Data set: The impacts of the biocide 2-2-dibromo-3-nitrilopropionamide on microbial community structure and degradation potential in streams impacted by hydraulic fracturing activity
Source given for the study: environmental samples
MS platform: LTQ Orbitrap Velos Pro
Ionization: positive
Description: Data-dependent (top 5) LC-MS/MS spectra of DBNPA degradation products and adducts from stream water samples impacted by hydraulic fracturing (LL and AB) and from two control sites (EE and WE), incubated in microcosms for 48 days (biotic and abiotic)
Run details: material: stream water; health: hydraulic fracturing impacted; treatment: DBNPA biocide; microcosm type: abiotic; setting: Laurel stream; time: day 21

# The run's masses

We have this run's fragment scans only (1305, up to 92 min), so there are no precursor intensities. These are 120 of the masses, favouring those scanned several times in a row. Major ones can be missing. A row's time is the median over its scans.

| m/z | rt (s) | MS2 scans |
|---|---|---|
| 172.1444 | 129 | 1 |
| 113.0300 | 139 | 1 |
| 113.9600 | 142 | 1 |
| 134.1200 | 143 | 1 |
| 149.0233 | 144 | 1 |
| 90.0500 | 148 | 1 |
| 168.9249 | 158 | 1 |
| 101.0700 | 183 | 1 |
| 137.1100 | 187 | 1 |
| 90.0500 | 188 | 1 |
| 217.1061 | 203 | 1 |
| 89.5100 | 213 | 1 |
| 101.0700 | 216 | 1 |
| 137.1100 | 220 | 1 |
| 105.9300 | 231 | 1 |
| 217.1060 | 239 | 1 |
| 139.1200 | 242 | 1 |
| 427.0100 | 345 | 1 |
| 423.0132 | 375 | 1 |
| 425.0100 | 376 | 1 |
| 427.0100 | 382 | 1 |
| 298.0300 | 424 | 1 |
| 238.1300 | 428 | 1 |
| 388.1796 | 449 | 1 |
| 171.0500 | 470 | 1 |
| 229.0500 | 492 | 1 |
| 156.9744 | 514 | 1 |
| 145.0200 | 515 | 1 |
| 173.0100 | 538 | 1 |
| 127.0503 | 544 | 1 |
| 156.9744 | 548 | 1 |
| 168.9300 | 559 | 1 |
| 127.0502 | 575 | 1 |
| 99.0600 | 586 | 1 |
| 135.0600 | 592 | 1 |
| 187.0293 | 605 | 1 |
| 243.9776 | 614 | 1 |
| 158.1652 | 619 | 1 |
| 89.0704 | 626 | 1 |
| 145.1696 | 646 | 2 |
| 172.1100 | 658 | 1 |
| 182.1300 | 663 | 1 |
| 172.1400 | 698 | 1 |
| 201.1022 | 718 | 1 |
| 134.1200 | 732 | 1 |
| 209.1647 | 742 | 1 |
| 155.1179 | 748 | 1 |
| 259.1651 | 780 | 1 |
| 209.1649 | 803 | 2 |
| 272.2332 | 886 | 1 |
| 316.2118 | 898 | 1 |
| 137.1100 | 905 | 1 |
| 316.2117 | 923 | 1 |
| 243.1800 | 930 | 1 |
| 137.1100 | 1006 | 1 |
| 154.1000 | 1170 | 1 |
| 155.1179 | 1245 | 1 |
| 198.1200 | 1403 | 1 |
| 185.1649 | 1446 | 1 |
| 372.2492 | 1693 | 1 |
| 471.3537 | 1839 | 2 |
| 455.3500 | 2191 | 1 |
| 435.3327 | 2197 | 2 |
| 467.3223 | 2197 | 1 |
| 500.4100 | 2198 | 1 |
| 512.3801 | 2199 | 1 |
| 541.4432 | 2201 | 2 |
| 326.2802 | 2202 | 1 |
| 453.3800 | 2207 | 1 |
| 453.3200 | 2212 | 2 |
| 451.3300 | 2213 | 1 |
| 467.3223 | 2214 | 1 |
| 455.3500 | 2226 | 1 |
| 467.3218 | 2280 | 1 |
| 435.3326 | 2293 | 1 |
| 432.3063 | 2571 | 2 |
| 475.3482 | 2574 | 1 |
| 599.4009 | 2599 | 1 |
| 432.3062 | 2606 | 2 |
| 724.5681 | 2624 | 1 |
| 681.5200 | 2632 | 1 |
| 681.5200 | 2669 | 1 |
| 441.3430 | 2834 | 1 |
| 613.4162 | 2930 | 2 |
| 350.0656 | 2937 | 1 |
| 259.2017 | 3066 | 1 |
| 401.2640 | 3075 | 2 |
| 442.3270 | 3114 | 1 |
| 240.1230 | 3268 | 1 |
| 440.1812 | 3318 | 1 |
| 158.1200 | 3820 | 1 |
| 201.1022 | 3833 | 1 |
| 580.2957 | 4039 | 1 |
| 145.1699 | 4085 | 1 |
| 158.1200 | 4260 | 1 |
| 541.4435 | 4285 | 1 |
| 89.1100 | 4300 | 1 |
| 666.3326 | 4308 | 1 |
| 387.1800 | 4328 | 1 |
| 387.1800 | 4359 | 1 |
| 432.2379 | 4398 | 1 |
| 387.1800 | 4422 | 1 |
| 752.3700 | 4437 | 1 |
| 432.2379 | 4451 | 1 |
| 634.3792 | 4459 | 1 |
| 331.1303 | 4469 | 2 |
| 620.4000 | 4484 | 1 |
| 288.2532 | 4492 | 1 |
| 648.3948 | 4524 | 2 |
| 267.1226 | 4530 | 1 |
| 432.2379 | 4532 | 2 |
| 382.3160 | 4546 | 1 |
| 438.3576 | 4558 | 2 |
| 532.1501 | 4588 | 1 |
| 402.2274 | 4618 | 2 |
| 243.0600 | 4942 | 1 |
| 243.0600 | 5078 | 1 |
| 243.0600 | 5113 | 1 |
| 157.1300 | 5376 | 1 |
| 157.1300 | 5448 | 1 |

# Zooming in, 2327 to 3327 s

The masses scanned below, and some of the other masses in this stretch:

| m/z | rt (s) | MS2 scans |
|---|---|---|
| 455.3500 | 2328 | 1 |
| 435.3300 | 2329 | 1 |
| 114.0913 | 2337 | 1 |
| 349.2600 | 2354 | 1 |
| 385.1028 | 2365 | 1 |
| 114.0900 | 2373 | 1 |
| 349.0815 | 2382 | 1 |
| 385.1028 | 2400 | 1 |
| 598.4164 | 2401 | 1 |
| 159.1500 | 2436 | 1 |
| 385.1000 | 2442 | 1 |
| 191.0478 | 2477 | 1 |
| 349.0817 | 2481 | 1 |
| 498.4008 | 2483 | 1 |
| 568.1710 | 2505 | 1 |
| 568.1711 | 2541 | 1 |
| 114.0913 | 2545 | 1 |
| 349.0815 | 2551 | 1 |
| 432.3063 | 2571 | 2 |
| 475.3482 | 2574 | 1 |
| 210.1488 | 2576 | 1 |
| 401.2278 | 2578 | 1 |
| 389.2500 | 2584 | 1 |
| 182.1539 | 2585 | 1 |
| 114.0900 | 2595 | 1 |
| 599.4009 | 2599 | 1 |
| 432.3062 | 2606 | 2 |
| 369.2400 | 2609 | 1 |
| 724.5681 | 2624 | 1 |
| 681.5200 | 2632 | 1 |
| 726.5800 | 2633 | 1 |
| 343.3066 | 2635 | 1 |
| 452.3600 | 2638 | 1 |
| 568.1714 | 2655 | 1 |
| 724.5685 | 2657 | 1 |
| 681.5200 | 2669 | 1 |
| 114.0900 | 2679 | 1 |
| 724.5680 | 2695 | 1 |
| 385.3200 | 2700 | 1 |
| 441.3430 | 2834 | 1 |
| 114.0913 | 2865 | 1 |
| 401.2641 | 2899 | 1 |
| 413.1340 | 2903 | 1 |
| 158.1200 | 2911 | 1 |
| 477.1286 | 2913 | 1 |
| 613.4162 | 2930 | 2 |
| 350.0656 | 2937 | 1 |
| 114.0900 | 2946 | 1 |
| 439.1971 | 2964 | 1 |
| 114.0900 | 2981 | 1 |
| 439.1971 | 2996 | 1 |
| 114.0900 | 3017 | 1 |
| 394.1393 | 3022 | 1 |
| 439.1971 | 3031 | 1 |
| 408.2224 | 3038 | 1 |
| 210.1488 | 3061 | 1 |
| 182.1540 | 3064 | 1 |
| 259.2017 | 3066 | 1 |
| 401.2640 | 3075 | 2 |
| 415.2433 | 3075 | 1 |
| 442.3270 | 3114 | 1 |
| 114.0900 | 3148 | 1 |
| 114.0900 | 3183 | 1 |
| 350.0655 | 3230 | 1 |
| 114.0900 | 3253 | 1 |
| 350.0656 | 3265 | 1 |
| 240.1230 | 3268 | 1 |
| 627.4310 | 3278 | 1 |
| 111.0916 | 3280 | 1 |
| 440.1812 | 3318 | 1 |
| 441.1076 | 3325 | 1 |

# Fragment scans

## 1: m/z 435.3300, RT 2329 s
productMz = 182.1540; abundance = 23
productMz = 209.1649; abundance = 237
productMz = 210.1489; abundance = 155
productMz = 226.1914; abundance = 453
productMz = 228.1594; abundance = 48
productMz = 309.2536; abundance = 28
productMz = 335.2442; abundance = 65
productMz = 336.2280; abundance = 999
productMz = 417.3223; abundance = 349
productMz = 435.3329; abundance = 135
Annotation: Ranked ion formulas (unconfirmed): C24H43N4O3+, score 0.57. The first would be C24H42N4O3 as [M+H]+. Assuming C24H43N4O3+: assigned product ions: 417.3223 C24H41N4O2+, 336.2280 C18H30N3O3+, 335.2442 C18H31N4O2+, 228.1594 C12H22NO3+, 226.1914 C12H24N3O+, 210.1489 C12H20NO2+, 209.1649 C12H21N2O+. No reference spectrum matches.

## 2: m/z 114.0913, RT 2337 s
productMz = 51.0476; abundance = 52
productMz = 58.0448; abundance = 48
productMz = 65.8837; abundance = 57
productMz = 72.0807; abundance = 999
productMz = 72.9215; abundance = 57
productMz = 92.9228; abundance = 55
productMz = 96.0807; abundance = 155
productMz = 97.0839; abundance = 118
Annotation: Best ion formula, uncertain: C6H12NO+. Possibly formed in the source. Confidence 0.80.
Fragment ions:
72.0807: C4H10N+ loss of C2H2O
96.0807: C6H10N+ loss of H2O

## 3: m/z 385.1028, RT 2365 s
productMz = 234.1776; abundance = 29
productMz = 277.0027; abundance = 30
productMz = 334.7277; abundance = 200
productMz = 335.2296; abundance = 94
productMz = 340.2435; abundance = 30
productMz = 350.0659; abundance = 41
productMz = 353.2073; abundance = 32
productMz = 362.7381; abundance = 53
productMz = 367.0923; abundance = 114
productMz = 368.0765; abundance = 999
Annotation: Precursor loses NH3 to 368.0765, H2O to 367.0923. Ranked ion formulas (unconfirmed): C19H17N2O7+, score 0.86. Assuming C19H17N2O7+: peaks explained: 368.0765 C19H14NO7+, 367.0923 C19H15N2O6+, 350.0659 C19H12NO6+. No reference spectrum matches.

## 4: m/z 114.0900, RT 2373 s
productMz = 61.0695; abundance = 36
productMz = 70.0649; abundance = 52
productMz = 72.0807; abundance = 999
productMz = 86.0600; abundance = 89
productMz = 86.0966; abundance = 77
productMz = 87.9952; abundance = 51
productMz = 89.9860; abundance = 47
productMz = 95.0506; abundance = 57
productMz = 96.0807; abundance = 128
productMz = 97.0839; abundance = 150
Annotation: Precursor loses H2O to 96.0807, C2H2O to 72.0807. Low-mass fragments fit 96.0807 C6H10N+, 86.0966 C5H12N+, 86.0600 C4H8NO+, 72.0807 C4H10N+, 70.0649 C4H8N+. Formula: undetermined. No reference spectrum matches.

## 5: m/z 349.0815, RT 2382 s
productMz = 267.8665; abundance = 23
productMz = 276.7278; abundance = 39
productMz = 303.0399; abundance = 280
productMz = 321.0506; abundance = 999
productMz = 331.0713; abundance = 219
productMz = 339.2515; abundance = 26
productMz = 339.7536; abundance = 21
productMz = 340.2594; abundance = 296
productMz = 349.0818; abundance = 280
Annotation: Precursor loses H2O to 331.0713, C2H4 to 321.0506, C2H6O to 303.0399. Ranked ion formulas (unconfirmed): C19H13N2O5+, score 0.52; C17H18O6P+, score 0.12. The first would be C19H12N2O5 as [M+H]+. Assuming C19H13N2O5+: assigned product ions: 331.0713 C19H11N2O4+, 321.0506 C17H9N2O5+. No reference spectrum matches.

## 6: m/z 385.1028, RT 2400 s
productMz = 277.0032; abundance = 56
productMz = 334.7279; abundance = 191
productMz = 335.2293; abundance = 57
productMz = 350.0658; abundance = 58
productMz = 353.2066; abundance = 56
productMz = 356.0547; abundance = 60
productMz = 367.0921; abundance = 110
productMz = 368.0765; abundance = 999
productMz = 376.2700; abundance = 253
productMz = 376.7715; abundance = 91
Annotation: Precursor loses NH3 to 368.0765, H2O to 367.0921. Ranked ion formulas (unconfirmed): C19H17N2O7+, score 0.83; C17H19ClN4NaO3+, score 0.14. Assuming C19H17N2O7+: peaks explained: 368.0765 C19H14NO7+, 367.0921 C19H15N2O6+, 350.0658 C19H12NO6+. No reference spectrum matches.

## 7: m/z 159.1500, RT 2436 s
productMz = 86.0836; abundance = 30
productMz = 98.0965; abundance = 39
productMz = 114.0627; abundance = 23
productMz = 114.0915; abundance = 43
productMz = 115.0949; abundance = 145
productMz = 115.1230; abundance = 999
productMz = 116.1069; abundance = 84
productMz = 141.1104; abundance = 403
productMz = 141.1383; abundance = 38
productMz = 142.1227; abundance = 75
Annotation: Best ion formula, uncertain: C8H19N2O+. The call may need more than this one scan. Confidence 0.76.
Fragment ions:
114.0915: C6H12NO+ loss of C2H7N
115.1230: C6H15N2+ loss of C2H4O
116.1069: C6H14NO+ loss of C2H5N
142.1227: C8H16NO+ loss of NH3

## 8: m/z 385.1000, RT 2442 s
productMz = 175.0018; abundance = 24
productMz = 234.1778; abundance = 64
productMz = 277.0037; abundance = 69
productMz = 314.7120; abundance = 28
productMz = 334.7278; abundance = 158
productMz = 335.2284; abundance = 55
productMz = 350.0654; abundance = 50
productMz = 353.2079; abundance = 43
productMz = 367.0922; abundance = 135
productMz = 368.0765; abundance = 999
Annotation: Ranked ion formulas (unconfirmed): C12H22N2O10P+, score 0.40; C17H18N2NaO7+, score 0.29; C19H17N2O7+, score 0.19. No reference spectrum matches.

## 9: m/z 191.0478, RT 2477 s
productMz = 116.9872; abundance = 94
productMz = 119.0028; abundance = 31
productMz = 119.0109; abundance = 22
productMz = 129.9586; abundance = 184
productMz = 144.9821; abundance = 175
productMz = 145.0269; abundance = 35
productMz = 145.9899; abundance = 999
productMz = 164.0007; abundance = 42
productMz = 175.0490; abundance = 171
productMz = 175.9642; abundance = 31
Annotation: Precursor loses C2H7N to 145.9899. Ranked ion formulas (unconfirmed): C6H11N2O3S+, score 0.14. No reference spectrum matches.

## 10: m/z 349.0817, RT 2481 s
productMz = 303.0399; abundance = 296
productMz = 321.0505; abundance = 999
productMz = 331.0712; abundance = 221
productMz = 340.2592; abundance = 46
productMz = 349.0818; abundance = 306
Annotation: Precursor loses H2O to 331.0712, C2H4 to 321.0505, C2H6O to 303.0399. Ranked ion formulas (unconfirmed): C19H13N2O5+, score 0.78. The first would be C19H12N2O5 as [M+H]+. Assuming C19H13N2O5+: assigned ions: 331.0712 C19H11N2O4+, 321.0505 C17H9N2O5+. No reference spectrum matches.

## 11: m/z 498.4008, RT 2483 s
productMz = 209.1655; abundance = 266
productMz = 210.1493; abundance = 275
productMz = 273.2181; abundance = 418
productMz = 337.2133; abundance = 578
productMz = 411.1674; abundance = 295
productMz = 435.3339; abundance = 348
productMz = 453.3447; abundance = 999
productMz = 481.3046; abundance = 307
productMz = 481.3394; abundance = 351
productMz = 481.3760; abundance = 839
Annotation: Precursor loses NH3 to 481.3760, C2H7N to 453.3447. Formula: undetermined. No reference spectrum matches.

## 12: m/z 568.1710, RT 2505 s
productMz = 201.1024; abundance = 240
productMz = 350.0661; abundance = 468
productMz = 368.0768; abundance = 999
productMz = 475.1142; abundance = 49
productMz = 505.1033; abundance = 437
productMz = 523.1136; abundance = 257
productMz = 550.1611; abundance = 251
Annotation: Precursor loses H2O to 550.1611, C2H7N to 523.1136. Ranked ion formulas (unconfirmed): C31H26N3O8+, score 0.22. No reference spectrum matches.

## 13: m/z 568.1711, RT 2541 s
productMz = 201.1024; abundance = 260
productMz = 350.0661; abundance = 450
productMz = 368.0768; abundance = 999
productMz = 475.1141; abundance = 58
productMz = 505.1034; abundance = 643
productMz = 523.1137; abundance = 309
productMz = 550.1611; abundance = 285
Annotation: Precursor loses H2O to 550.1611, C2H7N to 523.1137. Ranked ion formulas (unconfirmed): C31H26N3O8+, score 0.23. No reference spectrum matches.

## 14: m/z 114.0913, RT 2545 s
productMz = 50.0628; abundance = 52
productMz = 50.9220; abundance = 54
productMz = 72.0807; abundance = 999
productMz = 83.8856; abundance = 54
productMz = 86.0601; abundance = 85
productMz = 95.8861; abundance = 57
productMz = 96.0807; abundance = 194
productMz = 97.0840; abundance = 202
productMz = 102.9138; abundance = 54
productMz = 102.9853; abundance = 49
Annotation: Best ion formula, uncertain: C6H12NO+. The call may need more than this one scan. Confidence 0.84.
Fragment ions:
72.0807: C4H10N+ loss of C2H2O
86.0601: C4H8NO+ loss of C2H4
96.0807: C6H10N+ loss of H2O

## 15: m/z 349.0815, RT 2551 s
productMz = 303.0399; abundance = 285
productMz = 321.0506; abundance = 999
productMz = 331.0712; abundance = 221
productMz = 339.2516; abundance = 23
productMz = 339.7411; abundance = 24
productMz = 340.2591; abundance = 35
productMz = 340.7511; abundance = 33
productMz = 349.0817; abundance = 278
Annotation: Precursor loses H2O to 331.0712, C2H4 to 321.0506, C2H6O to 303.0399. Ranked ion formulas (unconfirmed): C19H13N2O5+, score 0.51; C17H18O6P+, score 0.13. The first would be C19H12N2O5 as [M+H]+. Assuming C19H13N2O5+: assigned ions: 331.0712 C19H11N2O4+, 321.0506 C17H9N2O5+. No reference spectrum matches.

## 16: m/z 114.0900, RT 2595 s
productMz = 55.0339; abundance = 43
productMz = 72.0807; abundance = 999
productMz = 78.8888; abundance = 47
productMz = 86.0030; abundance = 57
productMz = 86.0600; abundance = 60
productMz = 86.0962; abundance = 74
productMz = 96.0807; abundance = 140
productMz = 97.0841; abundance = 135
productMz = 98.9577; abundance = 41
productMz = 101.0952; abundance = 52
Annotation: Precursor loses H2O to 96.0807, C2H2O to 72.0807. Low-mass fragments fit 96.0807 C6H10N+, 86.0962 C5H12N+, 86.0600 C4H8NO+, 72.0807 C4H10N+. Formula: undetermined. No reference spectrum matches.

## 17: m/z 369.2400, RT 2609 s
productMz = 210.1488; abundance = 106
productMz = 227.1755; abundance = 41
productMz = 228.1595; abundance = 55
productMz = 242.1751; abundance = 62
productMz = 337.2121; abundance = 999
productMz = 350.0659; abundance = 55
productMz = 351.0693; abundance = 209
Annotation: Best ion formula, uncertain: C19H33N2O5+. Confidence 0.61.
Fragment ions:
210.1488: C12H20NO2+
227.1755: C12H23N2O2+
228.1595: C12H22NO3+
242.1751: C13H24NO3+
337.2121: C18H29N2O4+ loss of CH4O

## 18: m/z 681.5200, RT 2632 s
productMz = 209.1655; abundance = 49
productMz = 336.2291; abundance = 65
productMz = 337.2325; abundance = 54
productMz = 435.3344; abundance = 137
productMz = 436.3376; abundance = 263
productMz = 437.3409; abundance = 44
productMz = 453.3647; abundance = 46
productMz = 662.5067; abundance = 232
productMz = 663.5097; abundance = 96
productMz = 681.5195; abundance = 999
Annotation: Ranked ion formulas (unconfirmed): C37H74N2NaO5S+, score 0.24. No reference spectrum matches.

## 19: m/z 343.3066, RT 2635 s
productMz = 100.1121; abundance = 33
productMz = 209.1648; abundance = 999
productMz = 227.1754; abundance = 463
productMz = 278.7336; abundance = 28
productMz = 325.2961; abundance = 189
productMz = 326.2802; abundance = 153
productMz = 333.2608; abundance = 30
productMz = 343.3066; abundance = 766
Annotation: Ion formula C18H39N4O2+; adduct and structure open.

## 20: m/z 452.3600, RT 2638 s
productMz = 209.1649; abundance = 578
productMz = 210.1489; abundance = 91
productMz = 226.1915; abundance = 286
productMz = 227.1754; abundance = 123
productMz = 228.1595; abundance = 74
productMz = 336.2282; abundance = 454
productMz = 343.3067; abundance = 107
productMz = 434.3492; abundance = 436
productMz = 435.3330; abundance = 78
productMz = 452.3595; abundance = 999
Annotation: Likely formula C24H45N5O3 ([M+H]+, ion C24H46N5O3+). Confidence 0.76.
Fragment ions:
209.1649: C12H21N2O+
210.1489: C12H20NO2+
226.1915: C12H24N3O+
227.1754: C12H23N2O2+
228.1595: C12H22NO3+
336.2282: C18H30N3O3+
343.3067: C18H39N4O2+
434.3492: C24H44N5O2+ loss of H2O
435.3330: C24H43N4O3+ loss of NH3
452.3595: C24H46N5O3+ (precursor)

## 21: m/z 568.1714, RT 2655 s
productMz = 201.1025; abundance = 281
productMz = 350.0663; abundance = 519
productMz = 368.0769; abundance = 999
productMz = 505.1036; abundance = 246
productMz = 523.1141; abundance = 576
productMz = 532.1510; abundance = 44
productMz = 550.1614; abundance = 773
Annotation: Precursor loses H2O to 550.1614, C2H7N to 523.1141. Ranked ion formulas (unconfirmed): C29H31NO9P+, score 0.48; C22H36NO12P2+, score 0.35; C31H26N3O8+, score 0.15. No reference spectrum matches.

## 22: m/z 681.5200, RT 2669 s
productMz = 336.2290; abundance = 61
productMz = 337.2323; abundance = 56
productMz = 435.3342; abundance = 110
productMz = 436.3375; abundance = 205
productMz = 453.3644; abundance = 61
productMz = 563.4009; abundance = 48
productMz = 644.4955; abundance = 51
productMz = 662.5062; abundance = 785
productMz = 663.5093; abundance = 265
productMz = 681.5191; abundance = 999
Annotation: Ranked ion formulas (unconfirmed): C37H74N2NaO5S+, score 0.22. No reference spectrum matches.

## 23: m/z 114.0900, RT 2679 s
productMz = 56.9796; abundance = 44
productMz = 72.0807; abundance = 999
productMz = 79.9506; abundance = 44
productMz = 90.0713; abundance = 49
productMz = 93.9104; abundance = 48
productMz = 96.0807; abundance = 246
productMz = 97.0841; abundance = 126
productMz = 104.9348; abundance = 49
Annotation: Precursor loses H2O to 96.0807, C2H2O to 72.0807. Low-mass fragments fit 96.0807 C6H10N+, 72.0807 C4H10N+. Formula: undetermined. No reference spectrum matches.

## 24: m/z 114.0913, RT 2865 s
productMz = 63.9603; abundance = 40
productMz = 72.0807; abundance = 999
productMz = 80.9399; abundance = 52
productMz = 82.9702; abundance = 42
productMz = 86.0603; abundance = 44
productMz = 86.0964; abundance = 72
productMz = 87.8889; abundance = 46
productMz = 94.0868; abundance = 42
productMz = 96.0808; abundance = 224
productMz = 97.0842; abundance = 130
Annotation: Best ion formula, uncertain: C6H12NO+. This ion alone may not settle the call. Confidence 0.73.
Fragment ions:
72.0807: C4H10N+ loss of C2H2O
86.0603: C4H8NO+ loss of C2H4
86.0964: C5H12N+ loss of CO
96.0808: C6H10N+ loss of H2O

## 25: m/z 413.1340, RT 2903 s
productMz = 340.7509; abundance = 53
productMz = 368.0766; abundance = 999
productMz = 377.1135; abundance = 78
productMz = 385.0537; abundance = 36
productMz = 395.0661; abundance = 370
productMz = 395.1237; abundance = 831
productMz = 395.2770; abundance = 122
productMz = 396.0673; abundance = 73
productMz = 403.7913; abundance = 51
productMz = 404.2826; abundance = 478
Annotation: Precursor loses H2O to 395.1237, C2H7N to 368.0766. Formula: undetermined. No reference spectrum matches.

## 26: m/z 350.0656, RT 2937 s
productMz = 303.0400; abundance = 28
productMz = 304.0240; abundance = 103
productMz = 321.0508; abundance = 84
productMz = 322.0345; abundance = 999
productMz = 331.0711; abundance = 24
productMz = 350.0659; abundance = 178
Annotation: Precursor loses C2H4 to 322.0345, C2H6O to 304.0240. Formula: undetermined. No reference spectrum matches.

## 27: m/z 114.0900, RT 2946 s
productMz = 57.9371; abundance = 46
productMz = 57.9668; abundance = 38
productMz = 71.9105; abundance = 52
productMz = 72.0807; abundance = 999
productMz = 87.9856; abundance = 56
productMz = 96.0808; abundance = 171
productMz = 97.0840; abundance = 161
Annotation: Precursor loses C2H2O to 72.0807. Low-mass fragments fit 96.0808 C6H10N+, 72.0807 C4H10N+. Formula: undetermined. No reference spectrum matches.

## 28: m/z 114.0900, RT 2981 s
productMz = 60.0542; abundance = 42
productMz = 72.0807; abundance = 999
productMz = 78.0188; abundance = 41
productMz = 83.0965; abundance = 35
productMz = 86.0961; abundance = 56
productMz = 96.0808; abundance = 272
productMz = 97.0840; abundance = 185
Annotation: Precursor loses H2O to 96.0808, C2H2O to 72.0807. Low-mass fragments fit 96.0808 C6H10N+, 86.0961 C5H12N+, 72.0807 C4H10N+. Formula: undetermined. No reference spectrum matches.

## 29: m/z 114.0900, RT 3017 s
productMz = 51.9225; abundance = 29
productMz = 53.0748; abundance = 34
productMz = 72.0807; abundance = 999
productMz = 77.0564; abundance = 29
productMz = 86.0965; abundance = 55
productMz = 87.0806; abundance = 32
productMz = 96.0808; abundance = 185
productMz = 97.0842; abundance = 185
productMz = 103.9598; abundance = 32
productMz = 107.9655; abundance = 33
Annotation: Precursor loses H2O to 96.0808, C2H2O to 72.0807. Low-mass fragments fit 96.0808 C6H10N+, 86.0965 C5H12N+, 72.0807 C4H10N+. Formula: undetermined. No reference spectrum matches.

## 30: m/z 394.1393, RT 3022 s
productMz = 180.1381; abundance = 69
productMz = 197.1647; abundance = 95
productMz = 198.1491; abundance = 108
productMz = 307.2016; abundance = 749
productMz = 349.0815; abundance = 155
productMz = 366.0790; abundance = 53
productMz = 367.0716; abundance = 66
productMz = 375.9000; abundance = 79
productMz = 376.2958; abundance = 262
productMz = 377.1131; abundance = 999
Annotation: Precursor loses NH3 to 377.1131, C2H7N to 349.0815. Formula: undetermined. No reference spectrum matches.

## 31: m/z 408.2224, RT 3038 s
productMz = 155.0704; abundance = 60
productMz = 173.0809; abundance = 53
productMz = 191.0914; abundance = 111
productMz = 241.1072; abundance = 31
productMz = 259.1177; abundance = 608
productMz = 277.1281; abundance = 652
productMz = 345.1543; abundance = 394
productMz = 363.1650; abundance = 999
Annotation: Likely formula C18H30O9 ([M+NH4]+, ion C18H34NO9+). Confidence 0.77. Class: Carboxylic acids and derivatives.
Structure candidates for C18H30O9 [M+NH4]+, most likely first:
CCOC(=O)CC(C)OC(=O)CC(C)OC(=O)CC(C)OC(=O)CC(C)O (in silico) 0.18
none of these 0.82
Fragment ions:
155.0704: C8H11O3+
173.0809: C8H13O4+
191.0914: C8H15O5+
259.1177: C12H19O6+
277.1281: C12H21O7+
345.1543: C16H25O8+
363.1650: C16H27O9+ loss of C2H7N

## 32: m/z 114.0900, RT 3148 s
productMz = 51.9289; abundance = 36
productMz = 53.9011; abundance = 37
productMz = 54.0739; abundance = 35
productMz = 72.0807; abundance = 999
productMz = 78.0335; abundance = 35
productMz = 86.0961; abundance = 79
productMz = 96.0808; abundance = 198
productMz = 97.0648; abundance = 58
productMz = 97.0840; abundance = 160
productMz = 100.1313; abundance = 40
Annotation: Precursor loses C2H2O to 72.0807. Low-mass fragments fit 96.0808 C6H10N+, 86.0961 C5H12N+, 72.0807 C4H10N+. Formula: undetermined. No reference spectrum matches.

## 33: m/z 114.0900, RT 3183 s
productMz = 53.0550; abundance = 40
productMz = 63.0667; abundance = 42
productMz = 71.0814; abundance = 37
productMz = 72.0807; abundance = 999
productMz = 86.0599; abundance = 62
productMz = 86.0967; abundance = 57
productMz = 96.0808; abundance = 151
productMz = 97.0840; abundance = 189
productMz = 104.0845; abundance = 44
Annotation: Precursor loses C2H2O to 72.0807. Low-mass fragments fit 96.0808 C6H10N+, 86.0967 C5H12N+, 86.0599 C4H8NO+, 72.0807 C4H10N+. Formula: undetermined. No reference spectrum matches.

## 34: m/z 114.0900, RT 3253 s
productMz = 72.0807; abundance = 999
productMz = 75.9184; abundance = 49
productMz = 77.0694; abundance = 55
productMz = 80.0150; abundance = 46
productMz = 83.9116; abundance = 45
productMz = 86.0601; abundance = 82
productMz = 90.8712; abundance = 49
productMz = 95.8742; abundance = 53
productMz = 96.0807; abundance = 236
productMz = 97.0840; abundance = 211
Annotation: Precursor loses H2O to 96.0807, C2H2O to 72.0807. Low-mass fragments fit 96.0807 C6H10N+, 86.0601 C4H8NO+, 72.0807 C4H10N+. Formula: undetermined. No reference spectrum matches.

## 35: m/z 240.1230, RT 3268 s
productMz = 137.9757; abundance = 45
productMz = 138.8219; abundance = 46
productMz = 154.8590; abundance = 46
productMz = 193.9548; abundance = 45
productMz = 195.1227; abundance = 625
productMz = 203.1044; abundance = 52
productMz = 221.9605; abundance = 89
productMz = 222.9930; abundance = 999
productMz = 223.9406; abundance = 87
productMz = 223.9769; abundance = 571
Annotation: Best ion formula, uncertain: C12H18NO4+. A better scan would help confirm this. Some main peaks are unassigned, so the spectrum may be mixed.

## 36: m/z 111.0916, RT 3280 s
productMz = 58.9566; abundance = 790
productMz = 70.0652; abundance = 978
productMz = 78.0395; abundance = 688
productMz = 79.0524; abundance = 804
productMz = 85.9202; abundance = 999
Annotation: Ion formula C6H11N2+; adduct and structure open. Some main peaks are unassigned, so the spectrum may be mixed.

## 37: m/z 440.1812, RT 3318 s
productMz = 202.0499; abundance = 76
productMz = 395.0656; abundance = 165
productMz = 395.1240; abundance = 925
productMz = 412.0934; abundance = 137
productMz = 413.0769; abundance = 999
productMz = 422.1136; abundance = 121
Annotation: Likely formula C23H25N3O6 ([M+H]+, ion C23H26N3O6+).

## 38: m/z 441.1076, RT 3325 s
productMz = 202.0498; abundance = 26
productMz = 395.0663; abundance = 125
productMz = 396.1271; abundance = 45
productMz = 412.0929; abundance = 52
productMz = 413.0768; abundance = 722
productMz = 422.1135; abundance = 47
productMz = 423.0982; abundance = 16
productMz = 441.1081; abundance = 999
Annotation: Best ion formula, uncertain: C25H17N2O6+. Confidence 0.54.
Structure candidates for C25H16N2O6 [M+H]+, most likely first:
CCOC(=O)c1ccc(N2C(=O)c3ccc(-c4nc5ccccc5c(=O)o4)cc3C2=O)cc1 0.09
CCOC(=O)c1cccc(N2C(=O)c3ccc(-c4nc5ccccc5c(=O)o4)cc3C2=O)c1 (in silico) 0.04
none of these 0.87
Fragment ions:
413.0768: C23H13N2O6+ loss of C2H4
441.1081: C25H17N2O6+ (precursor)

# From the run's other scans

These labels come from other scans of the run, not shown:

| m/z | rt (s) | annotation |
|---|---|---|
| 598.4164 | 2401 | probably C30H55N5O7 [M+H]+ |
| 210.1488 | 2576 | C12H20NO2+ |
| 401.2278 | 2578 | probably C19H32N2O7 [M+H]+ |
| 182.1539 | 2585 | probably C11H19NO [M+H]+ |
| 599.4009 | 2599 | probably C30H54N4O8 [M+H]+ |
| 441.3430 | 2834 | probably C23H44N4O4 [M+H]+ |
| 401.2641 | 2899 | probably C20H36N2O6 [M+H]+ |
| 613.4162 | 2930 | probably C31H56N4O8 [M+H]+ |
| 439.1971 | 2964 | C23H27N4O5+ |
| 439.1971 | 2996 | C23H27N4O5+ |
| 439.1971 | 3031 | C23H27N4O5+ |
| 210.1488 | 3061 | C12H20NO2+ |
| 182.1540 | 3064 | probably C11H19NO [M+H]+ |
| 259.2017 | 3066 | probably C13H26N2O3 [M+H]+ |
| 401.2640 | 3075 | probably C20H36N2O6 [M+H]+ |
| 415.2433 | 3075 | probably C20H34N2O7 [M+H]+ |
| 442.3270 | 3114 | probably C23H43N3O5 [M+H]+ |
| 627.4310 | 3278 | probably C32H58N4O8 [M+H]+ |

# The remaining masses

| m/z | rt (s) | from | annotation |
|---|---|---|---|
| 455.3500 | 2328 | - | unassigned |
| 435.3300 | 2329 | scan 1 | unassigned |
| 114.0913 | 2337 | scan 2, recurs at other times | tentatively C6H12NO+ (perhaps background, or a peak's tail) |
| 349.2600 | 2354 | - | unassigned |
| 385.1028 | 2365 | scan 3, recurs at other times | unassigned (perhaps background, or a peak's tail) |
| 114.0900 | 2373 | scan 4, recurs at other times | unassigned (perhaps background, or a peak's tail) |
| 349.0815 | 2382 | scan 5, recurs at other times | unassigned (perhaps background, or a peak's tail) |
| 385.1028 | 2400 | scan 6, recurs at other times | unassigned (perhaps background, or a peak's tail) |
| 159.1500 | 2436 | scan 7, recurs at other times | tentatively C8H19N2O+ (perhaps background, or a peak's tail) |
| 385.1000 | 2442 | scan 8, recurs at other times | unassigned (perhaps background, or a peak's tail) |
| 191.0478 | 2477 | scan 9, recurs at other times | unassigned (perhaps background, or a peak's tail) |
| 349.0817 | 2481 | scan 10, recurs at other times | unassigned (perhaps background, or a peak's tail) |
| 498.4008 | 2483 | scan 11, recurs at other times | unassigned (perhaps background, or a peak's tail) |
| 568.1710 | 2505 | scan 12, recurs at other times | unassigned (perhaps background, or a peak's tail) |
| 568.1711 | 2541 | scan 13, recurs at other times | unassigned (perhaps background, or a peak's tail) |
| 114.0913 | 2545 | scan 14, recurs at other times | tentatively C6H12NO+ (perhaps background, or a peak's tail) |
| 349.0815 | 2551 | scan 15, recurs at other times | unassigned (perhaps background, or a peak's tail) |
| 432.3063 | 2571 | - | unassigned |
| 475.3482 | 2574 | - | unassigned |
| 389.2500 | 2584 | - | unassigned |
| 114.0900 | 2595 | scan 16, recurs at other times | unassigned (perhaps background, or a peak's tail) |
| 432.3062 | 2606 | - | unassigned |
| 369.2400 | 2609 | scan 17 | tentatively C19H33N2O5+ |
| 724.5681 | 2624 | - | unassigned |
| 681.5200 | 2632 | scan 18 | unassigned |
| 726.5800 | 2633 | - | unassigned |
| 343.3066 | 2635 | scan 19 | probably C18H39N4O2+ |
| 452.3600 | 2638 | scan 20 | probably C24H45N5O3 [M+H]+ |
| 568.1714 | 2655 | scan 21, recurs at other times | unassigned (perhaps background, or a peak's tail) |
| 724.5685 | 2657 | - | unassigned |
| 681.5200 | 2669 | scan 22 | unassigned |
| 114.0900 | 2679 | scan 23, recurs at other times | unassigned (perhaps background, or a peak's tail) |
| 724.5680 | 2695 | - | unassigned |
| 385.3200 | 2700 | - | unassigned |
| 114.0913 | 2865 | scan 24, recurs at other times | tentatively C6H12NO+ (perhaps background, or a peak's tail) |
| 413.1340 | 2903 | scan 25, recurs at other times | unassigned (perhaps background, or a peak's tail) |
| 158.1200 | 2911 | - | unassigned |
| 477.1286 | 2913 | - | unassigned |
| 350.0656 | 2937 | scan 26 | unassigned |
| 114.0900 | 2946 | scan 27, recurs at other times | unassigned (perhaps background, or a peak's tail) |
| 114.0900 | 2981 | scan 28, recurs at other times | unassigned (perhaps background, or a peak's tail) |
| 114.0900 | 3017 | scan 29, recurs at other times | unassigned (perhaps background, or a peak's tail) |
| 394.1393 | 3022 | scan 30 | unassigned |
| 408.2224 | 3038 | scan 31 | probably C18H30O9 [M+NH4]+ |
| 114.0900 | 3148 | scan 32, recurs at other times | unassigned (perhaps background, or a peak's tail) |
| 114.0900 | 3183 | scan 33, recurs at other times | unassigned (perhaps background, or a peak's tail) |
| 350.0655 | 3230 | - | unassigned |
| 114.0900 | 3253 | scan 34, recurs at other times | unassigned (perhaps background, or a peak's tail) |
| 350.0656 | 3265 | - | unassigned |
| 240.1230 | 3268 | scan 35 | tentatively C12H18NO4+ (the spectrum may be mixed) |
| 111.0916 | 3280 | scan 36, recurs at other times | probably C6H11N2+ (the spectrum may be mixed) (perhaps background, or a peak's tail) |
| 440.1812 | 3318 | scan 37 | probably C23H25N3O6 [M+H]+ |
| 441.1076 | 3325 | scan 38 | tentatively C25H17N2O6+ |